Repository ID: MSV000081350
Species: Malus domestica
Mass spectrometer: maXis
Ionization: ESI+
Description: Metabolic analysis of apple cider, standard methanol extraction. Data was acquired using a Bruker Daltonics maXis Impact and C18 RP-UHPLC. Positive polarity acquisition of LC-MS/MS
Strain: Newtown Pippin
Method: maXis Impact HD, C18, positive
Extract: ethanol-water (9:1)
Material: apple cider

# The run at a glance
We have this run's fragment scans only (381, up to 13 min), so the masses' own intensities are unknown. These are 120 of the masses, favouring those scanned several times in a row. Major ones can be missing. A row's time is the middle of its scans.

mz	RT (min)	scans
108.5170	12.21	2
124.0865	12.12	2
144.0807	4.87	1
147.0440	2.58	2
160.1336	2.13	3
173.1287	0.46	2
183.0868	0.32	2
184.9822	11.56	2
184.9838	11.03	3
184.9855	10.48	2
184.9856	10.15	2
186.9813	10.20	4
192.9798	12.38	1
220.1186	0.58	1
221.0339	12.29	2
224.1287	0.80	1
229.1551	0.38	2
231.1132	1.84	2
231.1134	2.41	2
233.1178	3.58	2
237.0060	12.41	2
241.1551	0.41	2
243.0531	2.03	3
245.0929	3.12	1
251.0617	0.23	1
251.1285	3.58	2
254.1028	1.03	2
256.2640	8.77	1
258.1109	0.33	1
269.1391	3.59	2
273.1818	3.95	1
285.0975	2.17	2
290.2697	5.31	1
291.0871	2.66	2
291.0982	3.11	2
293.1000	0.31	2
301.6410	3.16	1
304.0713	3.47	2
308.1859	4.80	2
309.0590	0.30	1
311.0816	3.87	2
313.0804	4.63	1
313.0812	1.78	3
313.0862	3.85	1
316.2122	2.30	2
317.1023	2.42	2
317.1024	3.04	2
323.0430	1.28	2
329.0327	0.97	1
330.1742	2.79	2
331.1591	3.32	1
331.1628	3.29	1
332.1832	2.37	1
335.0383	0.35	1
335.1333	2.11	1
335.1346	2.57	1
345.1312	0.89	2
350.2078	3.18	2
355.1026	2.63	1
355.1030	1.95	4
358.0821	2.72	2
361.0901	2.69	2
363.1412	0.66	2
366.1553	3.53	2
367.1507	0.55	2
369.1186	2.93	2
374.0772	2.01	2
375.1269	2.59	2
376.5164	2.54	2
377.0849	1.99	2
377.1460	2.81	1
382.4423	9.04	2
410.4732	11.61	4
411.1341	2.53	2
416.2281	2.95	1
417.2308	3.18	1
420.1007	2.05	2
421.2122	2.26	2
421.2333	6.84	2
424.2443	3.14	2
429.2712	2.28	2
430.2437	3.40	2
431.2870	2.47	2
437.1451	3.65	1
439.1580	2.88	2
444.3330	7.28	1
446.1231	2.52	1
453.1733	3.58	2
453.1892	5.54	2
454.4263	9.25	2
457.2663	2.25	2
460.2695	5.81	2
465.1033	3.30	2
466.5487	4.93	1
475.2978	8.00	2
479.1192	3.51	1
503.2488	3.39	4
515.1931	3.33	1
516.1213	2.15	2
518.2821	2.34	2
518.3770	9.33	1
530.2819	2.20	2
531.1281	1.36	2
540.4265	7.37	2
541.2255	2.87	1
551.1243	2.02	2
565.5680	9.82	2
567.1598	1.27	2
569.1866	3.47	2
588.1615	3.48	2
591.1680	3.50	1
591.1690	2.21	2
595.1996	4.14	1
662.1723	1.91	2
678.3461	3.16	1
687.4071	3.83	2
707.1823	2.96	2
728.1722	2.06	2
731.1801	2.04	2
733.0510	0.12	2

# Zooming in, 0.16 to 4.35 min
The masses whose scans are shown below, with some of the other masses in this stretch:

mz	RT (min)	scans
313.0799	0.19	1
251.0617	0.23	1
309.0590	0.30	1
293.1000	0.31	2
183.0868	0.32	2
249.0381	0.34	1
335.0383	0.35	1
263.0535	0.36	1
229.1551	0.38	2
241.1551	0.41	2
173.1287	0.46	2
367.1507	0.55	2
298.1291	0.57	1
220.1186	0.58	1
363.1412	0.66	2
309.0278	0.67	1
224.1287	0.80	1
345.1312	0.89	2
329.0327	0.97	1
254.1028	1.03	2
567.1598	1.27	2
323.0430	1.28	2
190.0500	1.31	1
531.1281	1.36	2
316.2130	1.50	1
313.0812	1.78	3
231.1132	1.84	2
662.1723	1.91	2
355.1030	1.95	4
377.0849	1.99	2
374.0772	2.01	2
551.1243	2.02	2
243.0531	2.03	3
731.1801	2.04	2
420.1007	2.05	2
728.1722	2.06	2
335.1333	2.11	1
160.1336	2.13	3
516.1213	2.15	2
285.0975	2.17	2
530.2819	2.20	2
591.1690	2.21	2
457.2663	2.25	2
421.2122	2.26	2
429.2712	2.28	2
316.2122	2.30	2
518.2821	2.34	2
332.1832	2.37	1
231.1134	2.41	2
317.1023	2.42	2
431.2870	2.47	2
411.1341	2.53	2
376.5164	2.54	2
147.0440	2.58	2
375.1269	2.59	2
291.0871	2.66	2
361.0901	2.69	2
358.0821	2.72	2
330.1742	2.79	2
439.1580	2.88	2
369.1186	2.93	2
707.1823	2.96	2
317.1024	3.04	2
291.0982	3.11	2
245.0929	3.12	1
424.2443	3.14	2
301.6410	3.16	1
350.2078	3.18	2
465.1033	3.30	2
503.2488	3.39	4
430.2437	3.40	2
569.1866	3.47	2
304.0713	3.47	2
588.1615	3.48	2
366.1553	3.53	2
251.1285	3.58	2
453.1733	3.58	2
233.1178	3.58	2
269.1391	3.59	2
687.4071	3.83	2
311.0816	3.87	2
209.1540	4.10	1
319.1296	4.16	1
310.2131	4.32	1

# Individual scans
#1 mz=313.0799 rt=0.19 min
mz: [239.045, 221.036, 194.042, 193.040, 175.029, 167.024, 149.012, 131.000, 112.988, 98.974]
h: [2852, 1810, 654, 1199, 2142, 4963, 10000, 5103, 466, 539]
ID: Reads as metal adduct ion. Estimated probability 0.83.

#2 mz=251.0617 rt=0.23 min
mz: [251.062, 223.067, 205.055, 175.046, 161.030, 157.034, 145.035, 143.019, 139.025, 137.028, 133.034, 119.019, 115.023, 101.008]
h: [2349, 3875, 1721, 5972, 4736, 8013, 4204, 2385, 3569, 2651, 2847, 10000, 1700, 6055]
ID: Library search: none. Formula: undetermined. Precursor loses CO to 223.067, CH2O2 to 205.055, C5H8O4 to 119.019.

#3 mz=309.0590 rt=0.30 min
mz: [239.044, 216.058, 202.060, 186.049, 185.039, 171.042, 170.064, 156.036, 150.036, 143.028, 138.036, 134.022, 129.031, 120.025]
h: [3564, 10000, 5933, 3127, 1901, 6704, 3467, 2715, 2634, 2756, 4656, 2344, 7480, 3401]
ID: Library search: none. Formula: undetermined.

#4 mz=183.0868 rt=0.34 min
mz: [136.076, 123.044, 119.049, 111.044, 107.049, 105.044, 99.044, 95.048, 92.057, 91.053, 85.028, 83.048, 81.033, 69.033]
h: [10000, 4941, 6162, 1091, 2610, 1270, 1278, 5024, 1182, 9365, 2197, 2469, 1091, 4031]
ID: Ion formula C6H15O6+; adduct and structure open. Much of the strong signal is not assigned to this ion.

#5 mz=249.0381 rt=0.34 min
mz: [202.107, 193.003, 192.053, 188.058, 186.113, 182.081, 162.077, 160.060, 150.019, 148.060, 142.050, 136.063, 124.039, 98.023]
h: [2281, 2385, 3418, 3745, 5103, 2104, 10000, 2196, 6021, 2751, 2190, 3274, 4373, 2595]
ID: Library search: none. Formula: undetermined. Low-mass fragments fit 142.050 C6H8NO3+, 98.023 C4H4NO2+.

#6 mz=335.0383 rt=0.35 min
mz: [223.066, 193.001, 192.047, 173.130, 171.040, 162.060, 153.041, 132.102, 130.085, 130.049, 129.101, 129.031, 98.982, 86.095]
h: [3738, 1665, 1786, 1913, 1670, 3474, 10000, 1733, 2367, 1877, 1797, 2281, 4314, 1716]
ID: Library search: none. Formula: undetermined. Low-mass fragments fit 132.102 C6H14NO2+, 130.049 C5H8NO3+.

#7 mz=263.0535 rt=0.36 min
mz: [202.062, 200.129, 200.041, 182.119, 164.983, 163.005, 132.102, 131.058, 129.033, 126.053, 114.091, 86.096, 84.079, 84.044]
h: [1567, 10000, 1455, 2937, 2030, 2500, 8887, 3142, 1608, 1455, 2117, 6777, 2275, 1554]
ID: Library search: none. Formula: undetermined. Low-mass fragments fit 114.091 C6H12NO+, 86.096 C5H12N+, 84.044 C4H6NO+. Possible markers: 86.096 (leucine or isoleucine immonium), 84.044 (glutamate or glutamine fragment).

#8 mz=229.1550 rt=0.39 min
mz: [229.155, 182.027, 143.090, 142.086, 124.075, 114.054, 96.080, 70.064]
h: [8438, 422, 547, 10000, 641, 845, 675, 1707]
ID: [M]+ of C11H21N2O3; best candidate, uncertain: Tmap, CC(C(=O)N1CCCC1C(=O)[O-])[N+](C)(C)C. Estimated probability 0.66.
Assigned peaks: 70.064 = C4H8N+; 96.080 = C6H10N+; 114.054 = C5H8NO2+; 124.075 = C7H10NO+; 142.086 = C7H12NO2+ loss of C4H9NO; 229.155 = precursor
Chance of each structure for C11H20N2O3 [M]+: Tmap, CC(C(=O)N1CCCC1C(=O)[O-])[N+](C)(C)C (66%); none of these (34%)

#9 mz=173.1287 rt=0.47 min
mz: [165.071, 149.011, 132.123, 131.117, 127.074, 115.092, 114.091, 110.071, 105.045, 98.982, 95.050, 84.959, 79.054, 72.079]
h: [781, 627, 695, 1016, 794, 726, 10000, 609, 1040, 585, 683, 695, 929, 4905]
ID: Likely N-(4-acetamidobutyl)acetamide, CC(=O)NCCCCNC(C)=O (C8H16N2O2, [M+H]+). Estimated probability 0.73. Likely class: Carboxylic acids and derivatives. A better scan would help confirm this.
Assigned peaks: 79.054 = C6H7+; 95.050 = C6H7O+; 114.091 = C6H12NO+ (*CCCCNC(C)=O); 131.117 = C6H15N2O+ loss of C2H2O
Chance of each structure for C8H16N2O2 [M+H]+: N-(4-acetamidobutyl)acetamide, CC(=O)NCCCCNC(C)=O (73%); none of these (27%)

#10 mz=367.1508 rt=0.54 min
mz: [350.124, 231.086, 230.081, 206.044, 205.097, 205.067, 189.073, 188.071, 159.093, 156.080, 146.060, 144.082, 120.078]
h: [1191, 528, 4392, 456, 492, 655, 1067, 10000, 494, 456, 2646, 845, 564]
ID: Ion formula C17H23N2O7+; adduct and structure open.

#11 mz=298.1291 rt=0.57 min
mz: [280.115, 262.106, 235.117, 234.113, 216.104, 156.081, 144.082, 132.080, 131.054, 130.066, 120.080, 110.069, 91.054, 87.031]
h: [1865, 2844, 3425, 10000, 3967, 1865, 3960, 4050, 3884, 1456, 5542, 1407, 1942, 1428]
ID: Best ion formula, uncertain: C14H20NO6+. This ion alone may not settle the call.

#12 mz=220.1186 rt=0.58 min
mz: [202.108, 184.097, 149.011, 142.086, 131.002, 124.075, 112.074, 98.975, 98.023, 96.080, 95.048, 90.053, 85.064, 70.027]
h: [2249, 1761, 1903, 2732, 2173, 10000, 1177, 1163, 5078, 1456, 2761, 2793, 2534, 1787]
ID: [M+H]+ of C9H17NO5; best candidate, uncertain: pantothenic acid, CC(C)(CO)C(O)C(=O)NCCC(=O)O. A better scan would help confirm this. Estimated probability 0.61.
Assigned peaks: 95.048 = C6H7O+; 96.080 = C6H10N+; 98.023 = C4H4NO2+; 124.075 = C7H10NO+; 142.086 = C7H12NO2+ loss of C2H6O3; 184.097 = C9H14NO3+ loss of 2 H2O
Chance of each structure for C9H17NO5 [M+H]+: pantothenic acid, CC(C)(CO)C(O)C(=O)NCCC(=O)O (61%); 3-[(3,5-dihydroxy-3-methylpentanoyl)amino]propanoic acid, CC(O)(CCO)CC(=O)NCCC(=O)O (8%); 3-[(2,4-dihydroxy-4-methylpentanoyl)amino]propanoic acid, CC(C)(O)CC(O)C(=O)NCCC(=O)O (4%); 3-[(2,5-dihydroxy-4-methylpentanoyl)amino]propanoic acid, CC(CO)CC(O)C(=O)NCCC(=O)O (4%); none of these (23%)

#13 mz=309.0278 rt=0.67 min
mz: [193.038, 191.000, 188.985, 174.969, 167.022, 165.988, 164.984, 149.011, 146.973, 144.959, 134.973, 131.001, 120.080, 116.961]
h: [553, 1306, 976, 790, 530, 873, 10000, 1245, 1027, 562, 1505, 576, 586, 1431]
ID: Reads as metal adduct ion. Estimated probability 0.59.

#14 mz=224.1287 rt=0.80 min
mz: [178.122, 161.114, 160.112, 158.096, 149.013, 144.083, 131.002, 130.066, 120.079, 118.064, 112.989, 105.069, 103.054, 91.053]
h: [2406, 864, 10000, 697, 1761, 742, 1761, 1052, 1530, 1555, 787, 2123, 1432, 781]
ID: Best ion formula, uncertain: C12H18NO3+. This spectrum alone may not be enough to confirm it. Estimated probability 0.57.
Assigned peaks: 103.054 = C8H7+; 118.064 = C8H8N+; 158.096 = C11H12N+; 160.112 = C11H14N+ loss of CH2O2 + H2O; 178.122 = C11H16NO+ loss of CH2O2

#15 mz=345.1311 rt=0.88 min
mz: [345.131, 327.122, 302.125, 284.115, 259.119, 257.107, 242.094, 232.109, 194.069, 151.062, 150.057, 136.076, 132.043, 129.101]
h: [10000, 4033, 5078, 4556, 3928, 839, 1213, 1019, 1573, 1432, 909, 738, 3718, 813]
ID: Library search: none. Formula: undetermined. Precursor loses HNCO to 302.125. Low-mass fragments fit 136.076 C8H10NO+.

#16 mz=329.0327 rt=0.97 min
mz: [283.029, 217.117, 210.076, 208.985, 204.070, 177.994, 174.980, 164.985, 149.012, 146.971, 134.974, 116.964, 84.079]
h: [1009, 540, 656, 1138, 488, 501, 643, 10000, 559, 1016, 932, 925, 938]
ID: Reads as inorganic or metal-containing ion. Estimated probability 0.80.

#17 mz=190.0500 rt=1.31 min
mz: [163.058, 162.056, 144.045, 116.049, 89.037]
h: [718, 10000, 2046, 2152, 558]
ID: Best ion formula, uncertain: C10H8NO3+. This spectrum alone may not be enough to confirm it. Estimated probability 0.76.
Assigned peaks: 116.049 = C8H6N+ loss of C2H2O3; 144.045 = C9H6NO+ loss of CH2O2; 162.056 = C9H8NO2+ loss of CO
Chance of each structure for C10H7NO3 [M+H]+: Kynurenic acid, O=C(O)c1cc(=O)c2ccccc2[nH]1 (46%); 8-hydroxy-2-quinolinecarboxylic acid, O=C(O)c1ccc2cccc(O)c2n1 (3%); none of these (51%)

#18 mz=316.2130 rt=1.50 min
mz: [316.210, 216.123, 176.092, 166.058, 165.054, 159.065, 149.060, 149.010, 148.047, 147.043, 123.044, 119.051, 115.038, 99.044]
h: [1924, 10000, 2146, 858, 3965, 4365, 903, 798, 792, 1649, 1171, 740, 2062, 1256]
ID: Likely formula C16H29NO5 ([M+H]+, ion C16H30NO5+). Estimated probability 0.81.
Assigned peaks: 99.044 = C5H7O2+; 115.038 = C5H7O3+; 123.044 = C7H7O2+; 147.043 = C9H7O2+; 149.060 = C9H9O2+; 159.065 = C7H11O4+; 165.054 = C9H9O3+; 176.092 = C7H14NO4+; 216.123 = C10H18NO4+; 316.210 = precursor
Chance of each structure for C16H29NO5 [M+H]+: COC(=O)CCC(=O)OCCN1C(C)(C)CC(O)CC1(C)C (44%); C=C(CC(=O)OC)OOCCN1C(C)(C)CC(O)CC1(C)C (19%); none of these (37%)

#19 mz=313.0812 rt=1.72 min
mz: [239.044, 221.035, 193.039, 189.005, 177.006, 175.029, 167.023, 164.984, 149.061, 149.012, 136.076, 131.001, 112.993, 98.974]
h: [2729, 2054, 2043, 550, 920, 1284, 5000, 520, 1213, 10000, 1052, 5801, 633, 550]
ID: Reads as metal adduct ion. Estimated probability 0.83.

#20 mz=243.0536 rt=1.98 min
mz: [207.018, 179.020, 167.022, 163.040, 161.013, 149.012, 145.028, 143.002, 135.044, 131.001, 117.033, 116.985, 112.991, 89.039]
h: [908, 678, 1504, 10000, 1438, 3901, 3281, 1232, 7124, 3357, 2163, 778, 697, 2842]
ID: Likely calcium adduct ion: CaC7H13N3O4+. Estimated probability 0.68.

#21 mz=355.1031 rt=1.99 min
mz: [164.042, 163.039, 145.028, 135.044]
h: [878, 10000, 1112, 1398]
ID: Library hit: Chlorogenic Acid; C16H18O9; [M+H]+; O=C(C=Cc1ccc(O)c(O)c1)OC1CC(O)(C(=O)O)CC(O)C1O. The isomer Cryptochlorogenic acid (O=C(C=Cc1ccc(O)c(O)c1)OC1C(O)CC(O)(C(=O)O)CC1O) fits about as well. Belongs to Organooxygen compounds.
Assigned peaks: 135.044 = C8H7O2+; 145.028 = C9H5O2+; 163.039 = C9H7O3+

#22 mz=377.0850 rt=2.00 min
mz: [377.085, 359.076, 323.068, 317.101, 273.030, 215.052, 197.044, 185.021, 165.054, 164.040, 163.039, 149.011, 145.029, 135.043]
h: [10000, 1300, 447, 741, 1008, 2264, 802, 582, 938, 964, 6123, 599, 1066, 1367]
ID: Comes out with scan 21, and the two masses fit one molecule, C16H18O9, as [M+H]+ there and [M+Na]+ here. [M+Na]+ of C16H18O9; best candidate, uncertain: Chlorogenic Acid, O=C(C=Cc1ccc(O)c(O)c1)OC1CC(O)(C(=O)O)CC(O)C1O. Estimated probability 0.55.
Assigned peaks: 135.043 = C8H7O2+; 145.029 = C9H5O2+; 163.039 = C9H7O3+; 165.054 = C9H9O3+; 185.021 = C9H6NaO3+; 197.044 = C9H9O5+; 215.052 = C7H12NaO6+; 377.085 = precursor
Chance of each structure for C16H18O9 [M+Na]+: Chlorogenic Acid, O=C(C=Cc1ccc(O)c(O)c1)OC1CC(O)(C(=O)O)CC(O)C1O (55%); Cryptochlorogenic acid, O=C(C=Cc1ccc(O)c(O)c1)OC1C(O)CC(O)(C(=O)O)CC1O (13%); 1-Caffeoylquinic acid, O=C(C=Cc1ccc(O)c(O)c1)OC1(C(=O)O)CC(O)C(O)C(O)C1 (5%); none of these (27%)

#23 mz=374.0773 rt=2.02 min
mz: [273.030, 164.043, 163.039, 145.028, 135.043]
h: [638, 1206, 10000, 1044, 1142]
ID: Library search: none. Formula candidates: C15H15F3N3O3S+, score 0.73. Top candidate: [M+H]+ of C15H14F3N3O3S.

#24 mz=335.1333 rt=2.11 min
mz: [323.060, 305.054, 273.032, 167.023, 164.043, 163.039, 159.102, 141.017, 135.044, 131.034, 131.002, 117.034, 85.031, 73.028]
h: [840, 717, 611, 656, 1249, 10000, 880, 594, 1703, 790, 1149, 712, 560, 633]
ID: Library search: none. Formula: undetermined. Low-mass fragments fit 73.028 C3H5O2+.

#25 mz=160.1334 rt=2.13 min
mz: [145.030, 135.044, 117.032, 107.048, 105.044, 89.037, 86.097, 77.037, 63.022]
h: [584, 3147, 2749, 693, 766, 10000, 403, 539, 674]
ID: Best ion formula, uncertain: C8H18NO2+. Much of the strong signal is not assigned to this ion.

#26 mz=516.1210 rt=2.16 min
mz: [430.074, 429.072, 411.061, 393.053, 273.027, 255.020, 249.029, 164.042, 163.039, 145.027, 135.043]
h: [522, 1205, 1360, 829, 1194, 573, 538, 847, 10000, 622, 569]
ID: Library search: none. Formula candidates: C25H21F3N3O4S+, score 0.35.

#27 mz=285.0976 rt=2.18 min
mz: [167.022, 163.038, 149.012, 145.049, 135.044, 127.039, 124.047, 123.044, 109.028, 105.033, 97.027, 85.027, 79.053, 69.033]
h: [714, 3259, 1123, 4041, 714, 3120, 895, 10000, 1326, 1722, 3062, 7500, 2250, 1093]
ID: Best ion formula, uncertain: C13H17O7+. This ion alone may not settle the call. Estimated probability 0.89.
Assigned peaks: 69.033 = C4H5O+; 97.027 = C5H5O2+; 105.033 = C7H5O+; 109.028 = C6H5O2+; 123.044 = C7H7O2+; 127.039 = C6H7O3+; 135.044 = C8H7O2+; 145.049 = C6H9O4+; 163.038 = C9H7O3+

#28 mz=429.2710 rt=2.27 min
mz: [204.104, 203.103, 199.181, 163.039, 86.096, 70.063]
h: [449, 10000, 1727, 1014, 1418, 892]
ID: Likely formula C20H36N4O6 ([M+H]+, ion C20H37N4O6+).

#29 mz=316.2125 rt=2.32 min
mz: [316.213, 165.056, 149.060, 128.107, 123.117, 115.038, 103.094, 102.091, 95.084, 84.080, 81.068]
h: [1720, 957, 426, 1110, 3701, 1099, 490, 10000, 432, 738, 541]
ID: Likely formula C16H29NO5 ([M+H]+, ion C16H30NO5+). Estimated probability 0.89. Likely class: Fatty Acyls.
Assigned peaks: 84.080 = C5H10N+; 102.091 = C5H12NO+; 115.038 = C5H7O3+; 123.117 = C9H15+; 128.107 = C7H14NO+; 149.060 = C9H9O2+; 316.213 = precursor
Chance of each structure for C16H29NO5 [M+H]+: COC(=O)CCC(=O)OCCN1C(C)(C)CC(O)CC1(C)C (11%); CC1(C)CC(OC(=O)CCCC(=O)O)CC(C)(C)N1CCO (in silico) (3%); COC(=O)CCC(=O)OC1CC(C)(C)N(CCO)C(C)(C)C1 (in silico) (3%); none of these (83%)

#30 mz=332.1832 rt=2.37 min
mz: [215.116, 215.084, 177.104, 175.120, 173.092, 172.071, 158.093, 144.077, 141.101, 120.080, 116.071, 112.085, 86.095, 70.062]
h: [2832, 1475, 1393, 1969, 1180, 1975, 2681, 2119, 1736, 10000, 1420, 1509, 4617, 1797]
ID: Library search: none. Formula: undetermined. Low-mass fragments fit 173.092 C7H13N2O3+, 172.071 C6H10N3O3+, 120.080 C8H10N+, 116.071 C5H10NO2+. Possible markers: 120.080 (phenylalanine immonium).

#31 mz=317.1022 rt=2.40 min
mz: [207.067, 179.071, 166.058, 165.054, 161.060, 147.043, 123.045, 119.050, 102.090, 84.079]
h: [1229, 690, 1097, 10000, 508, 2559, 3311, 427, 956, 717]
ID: Likely formula C17H16O6 ([M+H]+, ion C17H17O6+). A better scan would help confirm this. Estimated probability 0.73.
Assigned peaks: 119.050 = C8H7O+; 123.045 = C7H7O2+; 147.043 = C9H7O2+; 161.060 = C10H9O2+; 165.054 = C9H9O3+

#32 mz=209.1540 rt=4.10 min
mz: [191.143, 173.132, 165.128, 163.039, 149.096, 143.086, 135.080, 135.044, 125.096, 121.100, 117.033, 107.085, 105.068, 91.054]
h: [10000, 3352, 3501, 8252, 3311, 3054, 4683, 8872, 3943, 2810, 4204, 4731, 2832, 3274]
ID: Likely formula C13H20O2 ([M+H]+, ion C13H21O2+). Estimated probability 0.90.
Assigned peaks: 91.054 = C7H7+; 107.085 = C8H11+; 125.096 = C8H13O+ loss of C5H8O; 135.080 = C9H11O+ loss of C4H10O; 143.086 = C11H11+; 149.096 = C10H13O+ loss of C3H8O; 165.128 = C11H17O+ loss of C2H4O; 173.132 = C13H17+ loss of 2 H2O; 191.143 = C13H19O+ loss of H2O

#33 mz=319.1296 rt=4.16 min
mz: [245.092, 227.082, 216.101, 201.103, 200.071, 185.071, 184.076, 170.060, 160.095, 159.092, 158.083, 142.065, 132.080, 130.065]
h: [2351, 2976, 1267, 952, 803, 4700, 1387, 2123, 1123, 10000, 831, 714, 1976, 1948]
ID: Likely formula C16H18N2O5 ([M+H]+, ion C16H19N2O5+). Estimated probability 0.99. Likely class: Carboxylic acids and derivatives.
Assigned peaks: 130.065 = C9H8N+; 132.080 = C9H10N+; 142.065 = C10H8N+; 159.092 = C10H11N2+; 170.060 = C11H8NO+; 184.076 = C12H10NO+; 185.071 = C11H9N2O+; 200.071 = C12H10NO2+; 216.101 = C13H14NO2+; 245.092 = C13H13N2O3+ loss of C3H6O2
Chance of each structure for C16H18N2O5 [M+H]+: CCOC(=O)C(Cc1c[nH]c2ccccc12)NC(=O)CC(=O)O (in silico) (19%); none of these (81%)

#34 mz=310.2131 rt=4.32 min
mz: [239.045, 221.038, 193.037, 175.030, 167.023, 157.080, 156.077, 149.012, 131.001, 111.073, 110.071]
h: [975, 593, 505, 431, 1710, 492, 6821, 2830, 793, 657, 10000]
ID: [M+H]+ of C10:0 N-Acyl Histidine (C16H27N3O3); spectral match. n1c[nH]cc1CC(NC(=O)CCCCCCCCC)C(=O)O Isomers are not excluded.
Assigned peaks: 110.071 = C5H8N3+ histidine immonium; 156.077 = C6H10N3O2+ (*NC(Cc1c[nH]cn1)C(=O)O)

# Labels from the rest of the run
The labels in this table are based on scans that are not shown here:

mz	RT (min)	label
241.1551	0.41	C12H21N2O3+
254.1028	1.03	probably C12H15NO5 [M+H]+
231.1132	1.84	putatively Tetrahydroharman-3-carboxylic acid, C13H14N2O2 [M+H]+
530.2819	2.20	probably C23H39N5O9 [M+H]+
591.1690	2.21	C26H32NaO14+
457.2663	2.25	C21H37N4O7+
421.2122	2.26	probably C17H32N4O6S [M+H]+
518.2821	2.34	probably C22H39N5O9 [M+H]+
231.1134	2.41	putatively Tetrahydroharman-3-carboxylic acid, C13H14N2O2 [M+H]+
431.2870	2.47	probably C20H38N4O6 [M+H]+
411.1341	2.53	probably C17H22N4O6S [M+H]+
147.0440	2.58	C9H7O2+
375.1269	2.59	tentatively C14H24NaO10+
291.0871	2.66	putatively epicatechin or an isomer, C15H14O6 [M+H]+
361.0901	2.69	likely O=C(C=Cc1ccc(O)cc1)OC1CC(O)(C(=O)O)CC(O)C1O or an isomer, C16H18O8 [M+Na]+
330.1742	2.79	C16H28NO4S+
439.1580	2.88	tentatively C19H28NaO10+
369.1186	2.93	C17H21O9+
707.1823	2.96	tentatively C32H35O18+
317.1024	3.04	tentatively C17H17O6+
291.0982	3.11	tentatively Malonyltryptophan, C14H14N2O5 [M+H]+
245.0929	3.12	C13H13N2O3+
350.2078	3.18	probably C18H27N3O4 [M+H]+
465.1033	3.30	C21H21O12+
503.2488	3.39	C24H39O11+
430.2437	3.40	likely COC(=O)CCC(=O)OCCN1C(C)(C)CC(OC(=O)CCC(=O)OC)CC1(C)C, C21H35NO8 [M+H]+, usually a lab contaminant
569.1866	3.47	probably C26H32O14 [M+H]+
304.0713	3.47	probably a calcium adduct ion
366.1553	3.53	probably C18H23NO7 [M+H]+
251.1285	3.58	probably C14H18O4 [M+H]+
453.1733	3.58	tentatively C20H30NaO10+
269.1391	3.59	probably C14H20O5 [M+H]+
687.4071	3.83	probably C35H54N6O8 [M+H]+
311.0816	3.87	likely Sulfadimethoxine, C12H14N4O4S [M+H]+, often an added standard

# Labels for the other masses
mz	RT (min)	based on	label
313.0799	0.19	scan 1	probably a metal adduct ion
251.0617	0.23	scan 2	not assigned
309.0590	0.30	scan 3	not assigned
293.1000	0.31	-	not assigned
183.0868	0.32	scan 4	probably C6H15O6+ (the spectrum may be mixed)
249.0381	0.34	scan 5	not assigned
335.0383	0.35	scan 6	not assigned
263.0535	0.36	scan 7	not assigned
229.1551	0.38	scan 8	tentatively Tmap, C11H21N2O3 [M]+
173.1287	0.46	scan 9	likely N-(4-acetamidobutyl)acetamide, C8H16N2O2 [M+H]+
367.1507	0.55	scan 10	probably C17H23N2O7+
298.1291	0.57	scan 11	tentatively C14H20NO6+
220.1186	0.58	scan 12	tentatively pantothenic acid, C9H17NO5 [M+H]+
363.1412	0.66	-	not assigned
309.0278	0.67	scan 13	probably a metal adduct ion
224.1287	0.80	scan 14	tentatively C12H18NO3+
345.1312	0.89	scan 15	not assigned
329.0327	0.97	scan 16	probably an inorganic or metal-containing ion
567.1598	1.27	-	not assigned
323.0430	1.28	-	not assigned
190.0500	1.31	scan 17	tentatively C10H8NO3+
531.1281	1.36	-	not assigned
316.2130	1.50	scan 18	probably C16H29NO5 [M+H]+
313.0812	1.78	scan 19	probably a metal adduct ion
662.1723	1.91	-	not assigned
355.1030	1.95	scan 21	putatively Chlorogenic Acid or an isomer, C16H18O9 [M+H]+
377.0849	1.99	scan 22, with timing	probably [M+Na]+ of the molecule that gives 355.1030 (putatively Chlorogenic Acid or an isomer)
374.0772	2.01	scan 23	not assigned
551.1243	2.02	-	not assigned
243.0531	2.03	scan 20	probably a calcium adduct ion
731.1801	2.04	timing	probably [2M+Na]+ of the molecule that gives 355.1030 (putatively Chlorogenic Acid or an isomer)
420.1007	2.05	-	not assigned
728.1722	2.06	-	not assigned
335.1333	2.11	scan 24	not assigned
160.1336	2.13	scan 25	tentatively C8H18NO2+ (the spectrum may be mixed)
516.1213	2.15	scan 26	not assigned
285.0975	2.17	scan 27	tentatively C13H17O7+
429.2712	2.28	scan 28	probably C20H36N4O6 [M+H]+
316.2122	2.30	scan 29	probably C16H29NO5 [M+H]+
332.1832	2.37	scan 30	not assigned
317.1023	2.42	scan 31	probably C17H16O6 [M+H]+
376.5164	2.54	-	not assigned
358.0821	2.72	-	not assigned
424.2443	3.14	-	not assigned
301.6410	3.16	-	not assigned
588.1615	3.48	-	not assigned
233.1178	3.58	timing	probably [M+H-2H2O]+ of the molecule that gives 269.1391 (C14H20O5)
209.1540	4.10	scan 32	probably C13H20O2 [M+H]+
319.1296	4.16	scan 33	probably C16H18N2O5 [M+H]+
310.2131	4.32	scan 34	putatively C10:0 N-Acyl Histidine, C16H27N3O3 [M+H]+

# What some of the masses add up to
- At 1.95 min, 3 masses probably come from one molecule, putatively Chlorogenic Acid or an isomer (C16H18O9): 355.1030 [M+H]+, 377.0849 [M+Na]+ and 731.1801 [2M+Na]+.
- At 3.59 min, 2 masses probably come from one molecule, C14H20O5: 269.1391 [M+H]+ and 233.1178 [M+H-2H2O]+.